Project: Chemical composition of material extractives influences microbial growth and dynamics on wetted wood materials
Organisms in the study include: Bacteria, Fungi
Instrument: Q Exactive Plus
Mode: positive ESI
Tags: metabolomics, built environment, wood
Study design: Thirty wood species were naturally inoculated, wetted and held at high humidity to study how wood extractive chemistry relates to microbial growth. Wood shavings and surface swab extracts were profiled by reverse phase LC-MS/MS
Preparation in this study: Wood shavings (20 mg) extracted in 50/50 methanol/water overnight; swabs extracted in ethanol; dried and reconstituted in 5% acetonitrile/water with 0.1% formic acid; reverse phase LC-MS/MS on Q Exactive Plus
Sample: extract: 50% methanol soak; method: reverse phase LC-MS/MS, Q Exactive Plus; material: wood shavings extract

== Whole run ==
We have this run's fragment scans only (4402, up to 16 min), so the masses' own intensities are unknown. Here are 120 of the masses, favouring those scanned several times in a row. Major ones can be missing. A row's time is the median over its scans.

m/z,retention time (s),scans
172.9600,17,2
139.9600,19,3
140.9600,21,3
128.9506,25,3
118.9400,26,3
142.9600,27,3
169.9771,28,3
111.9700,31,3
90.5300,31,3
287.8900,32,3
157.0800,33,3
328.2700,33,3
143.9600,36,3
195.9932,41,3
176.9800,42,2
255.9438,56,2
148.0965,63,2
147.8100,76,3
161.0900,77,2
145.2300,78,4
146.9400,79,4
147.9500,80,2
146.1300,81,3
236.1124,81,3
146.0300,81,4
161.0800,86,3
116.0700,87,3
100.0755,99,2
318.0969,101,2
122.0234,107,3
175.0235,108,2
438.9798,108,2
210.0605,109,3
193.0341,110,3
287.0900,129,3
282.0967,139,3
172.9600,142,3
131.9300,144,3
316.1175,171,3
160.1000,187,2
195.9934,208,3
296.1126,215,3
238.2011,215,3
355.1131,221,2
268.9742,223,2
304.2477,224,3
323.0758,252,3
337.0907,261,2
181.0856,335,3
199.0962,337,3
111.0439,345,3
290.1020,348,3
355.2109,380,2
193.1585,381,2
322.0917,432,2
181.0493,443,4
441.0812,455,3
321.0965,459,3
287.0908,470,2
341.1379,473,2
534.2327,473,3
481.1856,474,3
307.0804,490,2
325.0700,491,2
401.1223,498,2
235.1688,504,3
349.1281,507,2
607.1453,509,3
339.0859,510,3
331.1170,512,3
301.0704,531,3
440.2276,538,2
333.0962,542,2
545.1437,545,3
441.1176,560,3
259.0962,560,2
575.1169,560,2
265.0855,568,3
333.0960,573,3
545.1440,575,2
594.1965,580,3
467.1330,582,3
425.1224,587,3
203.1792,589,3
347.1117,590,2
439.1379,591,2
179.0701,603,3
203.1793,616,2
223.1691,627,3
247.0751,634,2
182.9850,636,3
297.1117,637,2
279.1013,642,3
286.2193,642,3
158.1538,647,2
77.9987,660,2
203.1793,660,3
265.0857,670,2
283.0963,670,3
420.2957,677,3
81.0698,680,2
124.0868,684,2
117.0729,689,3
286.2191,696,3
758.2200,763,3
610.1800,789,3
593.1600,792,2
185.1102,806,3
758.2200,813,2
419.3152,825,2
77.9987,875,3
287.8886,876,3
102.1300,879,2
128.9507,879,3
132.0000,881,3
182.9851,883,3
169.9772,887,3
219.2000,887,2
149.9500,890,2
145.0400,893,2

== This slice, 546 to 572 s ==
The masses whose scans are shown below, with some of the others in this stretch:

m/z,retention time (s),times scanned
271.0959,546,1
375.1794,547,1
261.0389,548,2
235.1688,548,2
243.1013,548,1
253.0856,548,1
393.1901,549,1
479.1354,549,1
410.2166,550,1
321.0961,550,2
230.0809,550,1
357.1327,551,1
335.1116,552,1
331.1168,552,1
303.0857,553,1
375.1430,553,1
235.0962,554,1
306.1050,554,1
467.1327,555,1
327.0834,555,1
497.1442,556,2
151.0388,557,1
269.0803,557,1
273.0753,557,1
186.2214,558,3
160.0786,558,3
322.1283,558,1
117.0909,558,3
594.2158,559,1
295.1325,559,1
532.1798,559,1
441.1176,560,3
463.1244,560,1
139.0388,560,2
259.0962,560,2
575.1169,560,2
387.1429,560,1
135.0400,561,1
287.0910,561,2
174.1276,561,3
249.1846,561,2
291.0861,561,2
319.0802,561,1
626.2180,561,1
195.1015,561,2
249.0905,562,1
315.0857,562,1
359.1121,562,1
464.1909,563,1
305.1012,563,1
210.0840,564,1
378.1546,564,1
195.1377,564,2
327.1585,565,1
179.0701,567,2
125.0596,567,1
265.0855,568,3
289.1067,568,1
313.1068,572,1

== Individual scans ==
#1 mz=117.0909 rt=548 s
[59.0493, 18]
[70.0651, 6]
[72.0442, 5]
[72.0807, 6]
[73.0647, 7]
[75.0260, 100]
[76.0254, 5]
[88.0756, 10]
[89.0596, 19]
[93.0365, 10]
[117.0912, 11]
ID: Composition C6H13O2+; not identified further. May be an in-source fragment. Much of the strong signal is not assigned to this ion.

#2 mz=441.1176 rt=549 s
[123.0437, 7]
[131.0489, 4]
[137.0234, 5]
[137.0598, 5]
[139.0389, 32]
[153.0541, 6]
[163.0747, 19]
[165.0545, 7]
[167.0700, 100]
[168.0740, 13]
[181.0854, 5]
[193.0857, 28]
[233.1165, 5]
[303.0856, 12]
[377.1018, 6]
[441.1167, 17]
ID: Best ion formula, uncertain: C23H21O9+. This ion alone may not settle the call. Estimated probability 0.66.
Peaks: 441.1167 C23H21O9+ precursor; 377.1018 C22H17O6+; 303.0856 C16H15O6+; 193.0857 C11H13O3+; 181.0854 C10H13O3+; 167.0700 C9H11O3+; 165.0545 C9H9O3+; 163.0747 C10H11O2+; 153.0541 C8H9O3+; 139.0389 C7H7O3+; 137.0598 C8H9O2+; 137.0234 C7H5O3+; 131.0489 C9H7O+; 123.0437 C7H7O2+

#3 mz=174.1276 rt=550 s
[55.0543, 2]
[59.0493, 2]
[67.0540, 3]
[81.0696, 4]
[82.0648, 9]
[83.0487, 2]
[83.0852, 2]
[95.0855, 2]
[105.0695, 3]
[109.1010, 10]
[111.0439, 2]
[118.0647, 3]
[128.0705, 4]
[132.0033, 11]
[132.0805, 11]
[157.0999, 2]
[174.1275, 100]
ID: Composition C12H16N+; not identified further. Estimated probability 0.99.
Peaks: 174.1275 C12H16N+ precursor; 132.0805 C9H10N+; 118.0647 C8H8N+; 109.1010 C8H13+; 105.0695 C8H9+; 95.0855 C7H11+; 83.0852 C6H11+; 82.0648 C5H8N+; 81.0696 C6H9+; 67.0540 C5H7+; 55.0543 C4H7+

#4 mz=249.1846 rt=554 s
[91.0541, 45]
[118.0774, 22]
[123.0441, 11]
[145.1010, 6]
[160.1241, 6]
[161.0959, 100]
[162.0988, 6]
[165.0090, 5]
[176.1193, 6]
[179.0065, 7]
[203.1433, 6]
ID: Composition C16H25O2+; not identified further. Estimated probability 0.99.
Peaks: 203.1433 C14H19O+; 161.0959 C11H13O+; 145.1010 C11H13+; 123.0441 C7H7O2+; 118.0774 C9H10+•; 91.0541 C7H7+

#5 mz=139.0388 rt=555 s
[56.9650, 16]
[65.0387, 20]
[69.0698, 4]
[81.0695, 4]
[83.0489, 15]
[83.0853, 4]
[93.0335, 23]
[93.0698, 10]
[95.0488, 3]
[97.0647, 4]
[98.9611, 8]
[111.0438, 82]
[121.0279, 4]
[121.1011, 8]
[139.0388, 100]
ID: Composition C7H7O3+; not identified further. May be an in-source fragment. Estimated probability 1.00.
Peaks: 139.0388 C7H7O3+ precursor; 121.0279 C7H5O2+; 111.0438 C6H7O2+; 95.0488 C6H7O+; 93.0335 C6H5O+; 83.0489 C5H7O+; 65.0387 C5H5+

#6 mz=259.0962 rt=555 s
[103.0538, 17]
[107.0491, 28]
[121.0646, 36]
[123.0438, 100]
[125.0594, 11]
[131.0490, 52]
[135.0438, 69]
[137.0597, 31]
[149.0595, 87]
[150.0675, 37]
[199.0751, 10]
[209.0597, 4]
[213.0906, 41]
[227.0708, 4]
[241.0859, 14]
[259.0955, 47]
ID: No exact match. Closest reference: butein, O=C(C=Cc1ccc(O)c(O)c1)c1ccc(O)cc1O ([M+H]+ 273.0757), shifted by -13.9793 (+H2 -O). Formula C15H14O4, [M+H]+. The formula is firmer than the structure.
Peaks: 259.0955 C15H15O4+ precursor; 241.0859 C15H13O3+; 227.0708 C14H11O3+; 213.0906 C14H13O2+; 209.0597 C14H9O2+; 199.0751 C13H11O2+; 149.0595 C9H9O2+; 135.0438 C8H7O2+; 131.0490 C9H7O+; 125.0594 C7H9O2+; 123.0438 C7H7O2+; 121.0646 C8H9O+; 107.0491 C7H7O+; 103.0538 C8H7+

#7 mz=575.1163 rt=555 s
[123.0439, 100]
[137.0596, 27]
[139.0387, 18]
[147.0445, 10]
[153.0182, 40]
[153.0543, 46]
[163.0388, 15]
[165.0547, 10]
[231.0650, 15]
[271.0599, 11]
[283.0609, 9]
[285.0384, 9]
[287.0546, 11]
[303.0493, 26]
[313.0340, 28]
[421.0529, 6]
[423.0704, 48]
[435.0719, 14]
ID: Best ion formula, uncertain: C30H23O12+. Estimated probability 0.60.
Peaks: 435.0719 C23H15O9+; 423.0704 C22H15O9+; 313.0340 C16H9O7+; 303.0493 C15H11O7+; 287.0546 C15H11O6+; 285.0384 C15H9O6+; 271.0599 C15H11O5+; 231.0650 C13H11O4+; 165.0547 C9H9O3+; 163.0388 C9H7O3+; 153.0543 C8H9O3+; 153.0182 C7H5O4+; 147.0445 C9H7O2+; 139.0387 C7H7O3+; 137.0596 C8H9O2+; 123.0439 C7H7O2+
Chance of each structure for C30H22O12 [M+H]+: 0.10 O=C1Oc2cc(O)c3c(c2C12c1c(O)cc(O)cc1OC2c1ccc(O)c(O)c1)OC(c1ccc(O)c(O)c1)C(O)C3; 0.90 other

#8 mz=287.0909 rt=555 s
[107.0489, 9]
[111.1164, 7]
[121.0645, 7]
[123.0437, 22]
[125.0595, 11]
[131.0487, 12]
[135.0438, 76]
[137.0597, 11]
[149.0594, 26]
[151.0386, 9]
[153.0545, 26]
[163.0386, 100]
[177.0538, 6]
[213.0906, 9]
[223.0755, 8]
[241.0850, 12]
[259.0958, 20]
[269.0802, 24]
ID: Ion C16H15O5+, likely [M+H]+ of C16H14O5; structure open. Estimated probability 0.96. Likely class: Isoflavonoids.
Peaks: 269.0802 C16H13O4+; 259.0958 C15H15O4+; 241.0850 C15H13O3+; 223.0755 C15H11O2+; 213.0906 C14H13O2+; 177.0538 C10H9O3+; 163.0386 C9H7O3+; 153.0545 C8H9O3+; 151.0386 C8H7O3+; 149.0594 C9H9O2+; 137.0597 C8H9O2+; 135.0438 C8H7O2+; 131.0487 C9H7O+; 125.0595 C7H9O2+; 123.0437 C7H7O2+; 121.0645 C8H9O+; 107.0489 C7H7O+

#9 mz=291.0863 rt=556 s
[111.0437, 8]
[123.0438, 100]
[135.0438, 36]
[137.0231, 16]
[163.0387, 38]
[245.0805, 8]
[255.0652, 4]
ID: Ion C15H15O6+, likely [M+H]+ of C15H14O6; structure open. Estimated probability 0.99.
Peaks: 255.0652 C15H11O4+; 245.0805 C14H13O4+; 163.0387 C9H7O3+; 137.0231 C7H5O3+; 135.0438 C8H7O2+; 123.0438 C7H7O2+; 111.0437 C6H7O2+
Chance of each structure for C15H14O6 [M+H]+: 0.21 3,4,2',4',alpha-Pentahydroxydihydrochalcone, O=C(c1ccc(O)cc1O)C(O)Cc1ccc(O)c(O)c1; 0.79 other

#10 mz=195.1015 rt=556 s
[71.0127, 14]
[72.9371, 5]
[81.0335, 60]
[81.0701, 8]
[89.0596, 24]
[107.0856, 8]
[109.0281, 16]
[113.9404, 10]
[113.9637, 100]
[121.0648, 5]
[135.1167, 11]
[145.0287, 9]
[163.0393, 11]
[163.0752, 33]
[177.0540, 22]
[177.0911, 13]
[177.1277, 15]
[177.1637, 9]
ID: Ion C11H15O3+, likely [M+H]+ of C11H14O3; structure open. Estimated probability 0.74.
Peaks: 177.0911 C11H13O2+; 163.0752 C10H11O2+; 121.0648 C8H9O+; 109.0281 C6H5O2+; 107.0856 C8H11+; 81.0701 C6H9+; 81.0335 C5H5O+; 71.0127 C3H3O2+

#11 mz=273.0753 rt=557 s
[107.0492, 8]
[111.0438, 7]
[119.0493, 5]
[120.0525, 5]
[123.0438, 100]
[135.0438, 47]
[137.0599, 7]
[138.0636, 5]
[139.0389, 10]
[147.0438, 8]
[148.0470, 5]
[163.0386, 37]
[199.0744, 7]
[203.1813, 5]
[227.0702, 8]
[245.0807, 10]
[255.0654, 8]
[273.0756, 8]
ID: Composition C15H13O5+; not identified further. May be an in-source fragment. Estimated probability 1.00.
Peaks: 273.0756 C15H13O5+ precursor; 255.0654 C15H11O4+; 245.0807 C14H13O4+; 227.0702 C14H11O3+; 199.0744 C13H11O2+; 163.0386 C9H7O3+; 147.0438 C9H7O2+; 139.0389 C7H7O3+; 137.0599 C8H9O2+; 135.0438 C8H7O2+; 123.0438 C7H7O2+; 119.0493 C8H7O+; 111.0438 C6H7O2+; 107.0492 C7H7O+

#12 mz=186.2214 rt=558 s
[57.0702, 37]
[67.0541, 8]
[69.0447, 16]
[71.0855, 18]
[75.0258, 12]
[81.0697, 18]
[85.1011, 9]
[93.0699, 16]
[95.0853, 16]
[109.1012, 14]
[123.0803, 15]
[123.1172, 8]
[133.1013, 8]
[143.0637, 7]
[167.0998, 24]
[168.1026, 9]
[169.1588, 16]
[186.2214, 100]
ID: Composition C12H28N+; not identified further.

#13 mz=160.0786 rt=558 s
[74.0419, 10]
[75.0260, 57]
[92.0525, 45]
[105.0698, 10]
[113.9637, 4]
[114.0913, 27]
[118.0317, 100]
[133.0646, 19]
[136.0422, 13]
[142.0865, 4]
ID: Best ion formula, uncertain: C7H14NOS+. Estimated probability 0.57.
Peaks: 118.0317 C4H8NOS+; 114.0913 C6H12NO+; 92.0525 C3H10NS+; 75.0260 C3H7S+

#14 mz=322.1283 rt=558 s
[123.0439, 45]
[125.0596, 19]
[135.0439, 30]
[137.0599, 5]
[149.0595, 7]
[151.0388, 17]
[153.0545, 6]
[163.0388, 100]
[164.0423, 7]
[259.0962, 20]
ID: Ion C16H20NO6+, likely [M+NH4]+ of C16H16O6; structure open. Estimated probability 0.99.
Peaks: 259.0962 C15H15O4+; 163.0388 C9H7O3+; 153.0545 C8H9O3+; 151.0388 C8H7O3+; 149.0595 C9H9O2+; 137.0599 C8H9O2+; 135.0439 C8H7O2+; 125.0596 C7H9O2+; 123.0439 C7H7O2+

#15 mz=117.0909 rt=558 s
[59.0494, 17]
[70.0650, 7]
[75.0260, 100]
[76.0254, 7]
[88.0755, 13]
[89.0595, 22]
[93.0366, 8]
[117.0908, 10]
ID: Composition C6H13O2+; not identified further. A better scan would help confirm this. Much of the strong signal is not assigned to this ion.

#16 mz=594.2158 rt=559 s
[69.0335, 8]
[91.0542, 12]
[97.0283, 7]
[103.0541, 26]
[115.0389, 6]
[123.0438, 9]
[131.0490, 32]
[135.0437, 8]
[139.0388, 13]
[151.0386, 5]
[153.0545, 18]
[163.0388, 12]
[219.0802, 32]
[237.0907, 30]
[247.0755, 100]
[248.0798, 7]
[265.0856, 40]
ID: Small ions: 153.0545 C8H9O3+, 139.0388 C7H7O3+, 123.0438 C7H7O2+, 115.0389 C5H7O3+, 103.0541 C8H7+, 97.0283 C5H5O2+, 91.0542 C7H7+, 69.0335 C4H5O+. Formula candidates: C28H36NO13+, score 0.20.

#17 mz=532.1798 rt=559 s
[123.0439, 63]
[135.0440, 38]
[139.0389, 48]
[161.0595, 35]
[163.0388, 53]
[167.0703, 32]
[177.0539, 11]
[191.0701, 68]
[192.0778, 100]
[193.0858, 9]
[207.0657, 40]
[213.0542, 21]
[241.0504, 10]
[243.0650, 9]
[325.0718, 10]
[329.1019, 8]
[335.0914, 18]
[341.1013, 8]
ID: Ion C26H30NO11+, likely [M+NH4]+ of C26H26O11; structure open. Estimated probability 0.96.
Peaks: 341.1013 C19H17O6+; 335.0914 C20H15O5+; 329.1019 C18H17O6+; 243.0650 C14H11O4+; 213.0542 C13H9O3+; 207.0657 C11H11O4+; 193.0858 C11H13O3+; 192.0778 C11H12O3+•; 191.0701 C11H11O3+; 177.0539 C10H9O3+; 167.0703 C9H11O3+; 163.0388 C9H7O3+; 161.0595 C10H9O2+; 139.0389 C7H7O3+; 135.0440 C8H7O2+; 123.0439 C7H7O2+

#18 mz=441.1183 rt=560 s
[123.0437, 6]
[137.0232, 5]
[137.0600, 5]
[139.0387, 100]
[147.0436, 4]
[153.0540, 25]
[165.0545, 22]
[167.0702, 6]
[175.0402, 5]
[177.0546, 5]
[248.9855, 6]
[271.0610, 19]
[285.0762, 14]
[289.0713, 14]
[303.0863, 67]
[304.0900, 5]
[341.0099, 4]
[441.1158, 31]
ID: Ion C23H21O9+, likely [M+H]+ of C23H20O9; structure open. A better scan would help confirm this. Estimated probability 0.81.
Peaks: 441.1158 C23H21O9+ precursor; 303.0863 C16H15O6+; 289.0713 C15H13O6+; 285.0762 C16H13O5+; 177.0546 C10H9O3+; 167.0702 C9H11O3+; 165.0545 C9H9O3+; 153.0540 C8H9O3+; 147.0436 C9H7O2+; 139.0387 C7H7O3+; 137.0600 C8H9O2+; 137.0232 C7H5O3+; 123.0437 C7H7O2+

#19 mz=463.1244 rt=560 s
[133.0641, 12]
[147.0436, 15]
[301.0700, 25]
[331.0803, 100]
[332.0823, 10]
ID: Best ion formula, uncertain: C22H23O11+. Estimated probability 0.64. Likely class: Flavonoids.
Peaks: 331.0803 C17H15O7+; 301.0700 C16H13O6+; 147.0436 C9H7O2+; 133.0641 C9H9O+

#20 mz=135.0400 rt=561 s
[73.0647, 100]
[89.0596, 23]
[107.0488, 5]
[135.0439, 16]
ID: Not annotated.

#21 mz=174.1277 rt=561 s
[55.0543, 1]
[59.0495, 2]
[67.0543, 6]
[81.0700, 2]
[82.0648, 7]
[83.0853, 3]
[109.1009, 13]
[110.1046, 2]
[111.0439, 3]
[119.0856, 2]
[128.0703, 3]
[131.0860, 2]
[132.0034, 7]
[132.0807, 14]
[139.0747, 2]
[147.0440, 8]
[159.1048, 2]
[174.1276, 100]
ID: Composition C12H16N+; not identified further. Estimated probability 0.99.
Peaks: 174.1276 C12H16N+ precursor; 159.1048 C11H13N+•; 132.0807 C9H10N+; 131.0860 C10H11+; 119.0856 C9H11+; 109.1009 C8H13+; 83.0853 C6H11+; 82.0648 C5H8N+; 81.0700 C6H9+; 67.0543 C5H7+; 55.0543 C4H7+

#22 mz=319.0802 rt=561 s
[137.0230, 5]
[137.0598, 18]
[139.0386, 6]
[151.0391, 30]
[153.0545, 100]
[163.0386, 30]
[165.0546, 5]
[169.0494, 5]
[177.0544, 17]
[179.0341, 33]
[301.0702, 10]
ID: Ion C16H15O7+, likely [M+H]+ of C16H14O7; structure open. Estimated probability 0.96.
Peaks: 301.0702 C16H13O6+; 179.0341 C9H7O4+; 177.0544 C10H9O3+; 169.0494 C8H9O4+; 165.0546 C9H9O3+; 163.0386 C9H7O3+; 153.0545 C8H9O3+; 151.0391 C8H7O3+; 139.0386 C7H7O3+; 137.0598 C8H9O2+; 137.0230 C7H5O3+
Chance of each structure for C16H14O7 [M+H]+: 0.10 COc1ccc(C2COc3cc(O)cc(O)c3C2=O)c(O)c1O; 0.04 COc1cc(O)cc2c1C=C(O)C(c1cc(O)c(O)c(O)c1)O2; 0.86 other

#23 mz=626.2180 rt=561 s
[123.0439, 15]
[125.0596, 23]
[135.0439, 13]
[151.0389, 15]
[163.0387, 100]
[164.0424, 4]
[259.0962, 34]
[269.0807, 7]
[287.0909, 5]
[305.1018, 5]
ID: Small ions: 125.0596 C7H9O2+, 123.0439 C7H7O2+. Formula candidates: C27H36N3O14+, score 0.49.

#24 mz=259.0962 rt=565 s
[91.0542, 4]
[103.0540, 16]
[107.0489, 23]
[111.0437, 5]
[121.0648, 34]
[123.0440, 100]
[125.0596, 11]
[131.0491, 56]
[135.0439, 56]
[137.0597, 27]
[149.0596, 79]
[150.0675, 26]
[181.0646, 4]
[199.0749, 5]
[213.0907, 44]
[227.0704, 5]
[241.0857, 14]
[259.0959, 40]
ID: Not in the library, but it fragments like butein (O=C(C=Cc1ccc(O)c(O)c1)c1ccc(O)cc1O) offset by -13.9793 = +H2 -O. Formula C15H14O4, [M+H]+. The formula is firmer than the structure.
Peaks: 259.0959 C15H15O4+ precursor; 241.0857 C15H13O3+; 227.0704 C14H11O3+; 213.0907 C14H13O2+; 199.0749 C13H11O2+; 181.0646 C13H9O+; 149.0596 C9H9O2+; 135.0439 C8H7O2+; 131.0491 C9H7O+; 125.0596 C7H9O2+; 123.0440 C7H7O2+; 121.0648 C8H9O+; 111.0437 C6H7O2+; 107.0489 C7H7O+; 103.0540 C8H7+

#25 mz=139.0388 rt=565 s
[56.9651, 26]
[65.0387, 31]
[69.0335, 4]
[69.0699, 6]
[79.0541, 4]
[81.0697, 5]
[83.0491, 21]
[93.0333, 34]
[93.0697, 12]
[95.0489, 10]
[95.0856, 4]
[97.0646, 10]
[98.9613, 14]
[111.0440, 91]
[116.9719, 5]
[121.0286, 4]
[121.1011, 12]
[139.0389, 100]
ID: Composition C7H7O3+; not identified further. May be an in-source fragment. Estimated probability 1.00.
Peaks: 139.0389 C7H7O3+ precursor; 121.0286 C7H5O2+; 111.0440 C6H7O2+; 95.0489 C6H7O+; 93.0333 C6H5O+; 83.0491 C5H7O+; 69.0335 C4H5O+; 65.0387 C5H5+

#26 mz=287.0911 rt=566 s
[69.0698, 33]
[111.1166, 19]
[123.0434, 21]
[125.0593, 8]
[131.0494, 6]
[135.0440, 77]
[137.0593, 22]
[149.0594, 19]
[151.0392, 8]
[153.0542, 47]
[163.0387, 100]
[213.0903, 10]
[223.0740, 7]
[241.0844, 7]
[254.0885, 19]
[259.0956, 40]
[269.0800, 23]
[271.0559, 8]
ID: Appears at about the same time as scan 14, and the two masses fit one molecule, C16H16O6, as [M+NH4]+ there and [M+H-H2O]+ here. So this ion is probably C16H15O5+.
Peaks: 269.0800 C16H13O4+; 259.0956 C15H15O4+; 213.0903 C14H13O2+; 163.0387 C9H7O3+; 153.0542 C8H9O3+; 151.0392 C8H7O3+; 149.0594 C9H9O2+; 137.0593 C8H9O2+; 135.0440 C8H7O2+; 131.0494 C9H7O+; 125.0593 C7H9O2+; 123.0434 C7H7O2+; 69.0698 C5H9+

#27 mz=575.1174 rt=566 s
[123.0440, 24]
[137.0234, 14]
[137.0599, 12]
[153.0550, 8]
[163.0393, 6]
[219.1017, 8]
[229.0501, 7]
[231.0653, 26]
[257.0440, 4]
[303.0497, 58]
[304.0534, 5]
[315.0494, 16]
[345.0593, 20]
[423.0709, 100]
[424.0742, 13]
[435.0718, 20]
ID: Ion C30H23O12+, likely [M+H]+ of C30H22O12; structure open. Estimated probability 0.96.
Peaks: 435.0718 C23H15O9+; 423.0709 C22H15O9+; 345.0593 C17H13O8+; 315.0494 C16H11O7+; 303.0497 C15H11O7+; 257.0440 C14H9O5+; 231.0653 C13H11O4+; 229.0501 C13H9O4+; 163.0393 C9H7O3+; 153.0550 C8H9O3+; 137.0599 C8H9O2+; 137.0234 C7H5O3+; 123.0440 C7H7O2+
Chance of each structure for C30H22O12 [M+H]+: 0.35 Fisetinidol-(4alpha->2')-robinetin, O=c1c(O)c(-c2cc(O)c(O)c(O)c2C2c3ccc(O)cc3OC(c3ccc(O)c(O)c3)C2O)oc2cc(O)ccc12; 0.07 O=c1c(O)c(-c2ccc(O)c(O)c2)oc2c(O)c(O)cc(C3c4ccc(O)cc4OC(c4ccc(O)c(O)c4)C3O)c12 (in silico); 0.58 other

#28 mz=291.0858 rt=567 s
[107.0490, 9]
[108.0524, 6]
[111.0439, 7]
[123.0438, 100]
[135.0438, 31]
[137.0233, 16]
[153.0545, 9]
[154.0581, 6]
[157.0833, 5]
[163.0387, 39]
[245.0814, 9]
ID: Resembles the [M+H]+ spectrum of Dihydrodaidzein (O=C1c2ccc(O)cc2OCC1c1ccc(O)cc1, m/z 257.0808); the precursor differs by +H2O2. Likely C15H14O6, observed as [M+H]+. The scaffold is a hypothesis.
Peaks: 245.0814 C14H13O4+; 163.0387 C9H7O3+; 153.0545 C8H9O3+; 137.0233 C7H5O3+; 135.0438 C8H7O2+; 123.0438 C7H7O2+; 111.0439 C6H7O2+; 107.0490 C7H7O+

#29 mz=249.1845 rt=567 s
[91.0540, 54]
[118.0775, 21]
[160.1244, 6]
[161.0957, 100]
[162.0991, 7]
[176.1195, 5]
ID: Composition C16H25O2+; not identified further. May be an in-source fragment. Estimated probability 0.98.
Peaks: 161.0957 C11H13O+; 118.0775 C9H10+•; 91.0540 C7H7+

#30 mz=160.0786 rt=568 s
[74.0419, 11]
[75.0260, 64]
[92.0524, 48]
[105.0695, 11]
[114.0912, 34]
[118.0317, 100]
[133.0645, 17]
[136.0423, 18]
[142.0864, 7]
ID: Best ion formula, uncertain: C7H14NOS+. Estimated probability 0.57.
Peaks: 118.0317 C4H8NOS+; 114.0912 C6H12NO+; 92.0524 C3H10NS+; 75.0260 C3H7S+

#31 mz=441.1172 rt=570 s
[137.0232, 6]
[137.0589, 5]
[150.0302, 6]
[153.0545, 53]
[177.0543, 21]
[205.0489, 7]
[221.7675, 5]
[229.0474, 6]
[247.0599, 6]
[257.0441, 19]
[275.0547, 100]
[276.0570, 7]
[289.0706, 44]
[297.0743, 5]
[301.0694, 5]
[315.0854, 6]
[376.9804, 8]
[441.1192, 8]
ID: Ion C23H21O9+, likely [M+H]+ of C23H20O9; structure open. Estimated probability 0.91.
Peaks: 441.1192 C23H21O9+ precursor; 315.0854 C17H15O6+; 301.0694 C16H13O6+; 297.0743 C17H13O5+; 289.0706 C15H13O6+; 275.0547 C14H11O6+; 257.0441 C14H9O5+; 247.0599 C13H11O5+; 205.0489 C11H9O4+; 177.0543 C10H9O3+; 153.0545 C8H9O3+; 137.0589 C8H9O2+; 137.0232 C7H5O3+

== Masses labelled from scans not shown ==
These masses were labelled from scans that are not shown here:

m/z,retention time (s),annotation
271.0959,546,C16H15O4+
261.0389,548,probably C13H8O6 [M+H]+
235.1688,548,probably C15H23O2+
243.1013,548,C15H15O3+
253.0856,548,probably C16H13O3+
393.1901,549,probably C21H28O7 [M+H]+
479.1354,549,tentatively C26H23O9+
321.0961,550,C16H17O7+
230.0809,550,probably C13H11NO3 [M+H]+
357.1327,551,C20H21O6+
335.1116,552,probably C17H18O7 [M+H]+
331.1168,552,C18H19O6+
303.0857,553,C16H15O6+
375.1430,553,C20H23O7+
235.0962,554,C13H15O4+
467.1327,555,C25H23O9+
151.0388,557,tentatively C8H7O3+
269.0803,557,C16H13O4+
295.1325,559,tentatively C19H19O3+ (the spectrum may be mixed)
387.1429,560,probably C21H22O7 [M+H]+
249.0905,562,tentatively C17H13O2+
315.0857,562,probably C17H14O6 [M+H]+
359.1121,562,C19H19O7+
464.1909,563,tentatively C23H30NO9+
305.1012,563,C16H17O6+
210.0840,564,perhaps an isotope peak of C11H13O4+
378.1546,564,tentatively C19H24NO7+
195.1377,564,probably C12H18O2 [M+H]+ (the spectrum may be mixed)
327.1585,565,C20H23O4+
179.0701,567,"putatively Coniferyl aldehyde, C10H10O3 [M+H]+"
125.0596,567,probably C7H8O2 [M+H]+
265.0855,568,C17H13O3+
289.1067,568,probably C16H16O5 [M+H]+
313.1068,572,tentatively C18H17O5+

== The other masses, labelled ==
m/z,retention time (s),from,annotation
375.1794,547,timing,probably [M+H-H2O]+ of the molecule that gives 393.1901 (C21H28O7)
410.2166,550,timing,probably [M+NH4]+ of the molecule that gives 393.1901 (C21H28O7)
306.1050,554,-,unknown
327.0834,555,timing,probably [M+Na]+ of the molecule that gives 322.1283 (C16H16O6)
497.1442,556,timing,probably [M+H-H2O]+ of the molecule that gives 532.1798 (C26H26O11)
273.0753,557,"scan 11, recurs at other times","C15H13O5+ (perhaps background, or a peak's tail)"
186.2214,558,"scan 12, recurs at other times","probably C12H28N+ (perhaps background, or a peak's tail)"
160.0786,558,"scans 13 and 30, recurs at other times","tentatively C7H14NOS+ (perhaps background, or a peak's tail)"
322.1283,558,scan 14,probably C16H16O6 [M+NH4]+
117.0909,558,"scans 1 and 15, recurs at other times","probably C6H13O2+ (the spectrum may be mixed) (perhaps background, or a peak's tail)"
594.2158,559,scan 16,unknown
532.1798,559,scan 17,probably C26H26O11 [M+NH4]+
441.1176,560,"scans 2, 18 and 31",probably C23H20O9 [M+H]+
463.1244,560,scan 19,tentatively C22H23O11+
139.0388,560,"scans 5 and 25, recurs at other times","C7H7O3+ (perhaps background, or a peak's tail)"
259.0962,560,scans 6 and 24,probably C15H14O4 [M+H]+
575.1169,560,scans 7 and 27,probably C30H22O12 [M+H]+
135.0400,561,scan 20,unknown
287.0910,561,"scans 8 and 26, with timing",probably [M+H-H2O]+ of the molecule that gives 322.1283 (C16H16O6)
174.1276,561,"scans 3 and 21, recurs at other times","C12H16N+ (perhaps background, or a peak's tail)"
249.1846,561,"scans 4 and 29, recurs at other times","C16H25O2+ (perhaps background, or a peak's tail)"
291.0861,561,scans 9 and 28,probably C15H14O6 [M+H]+
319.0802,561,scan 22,probably C16H14O7 [M+H]+
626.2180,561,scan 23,unknown
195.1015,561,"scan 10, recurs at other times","probably C11H14O3 [M+H]+ (perhaps background, or a peak's tail)"

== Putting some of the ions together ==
- At 549 s, 3 masses probably come from one molecule, C21H28O7: 393.1901 [M+H]+, 410.2166 [M+NH4]+ and 375.1794 [M+H-H2O]+.
- At 558 s, 3 masses probably come from one molecule, C16H16O6: 322.1283 [M+NH4]+, 327.0834 [M+Na]+ and 287.0910 [M+H-H2O]+.
- At 559 s, 2 masses probably come from one molecule, C26H26O11: 532.1798 [M+NH4]+ and 497.1442 [M+H-H2O]+.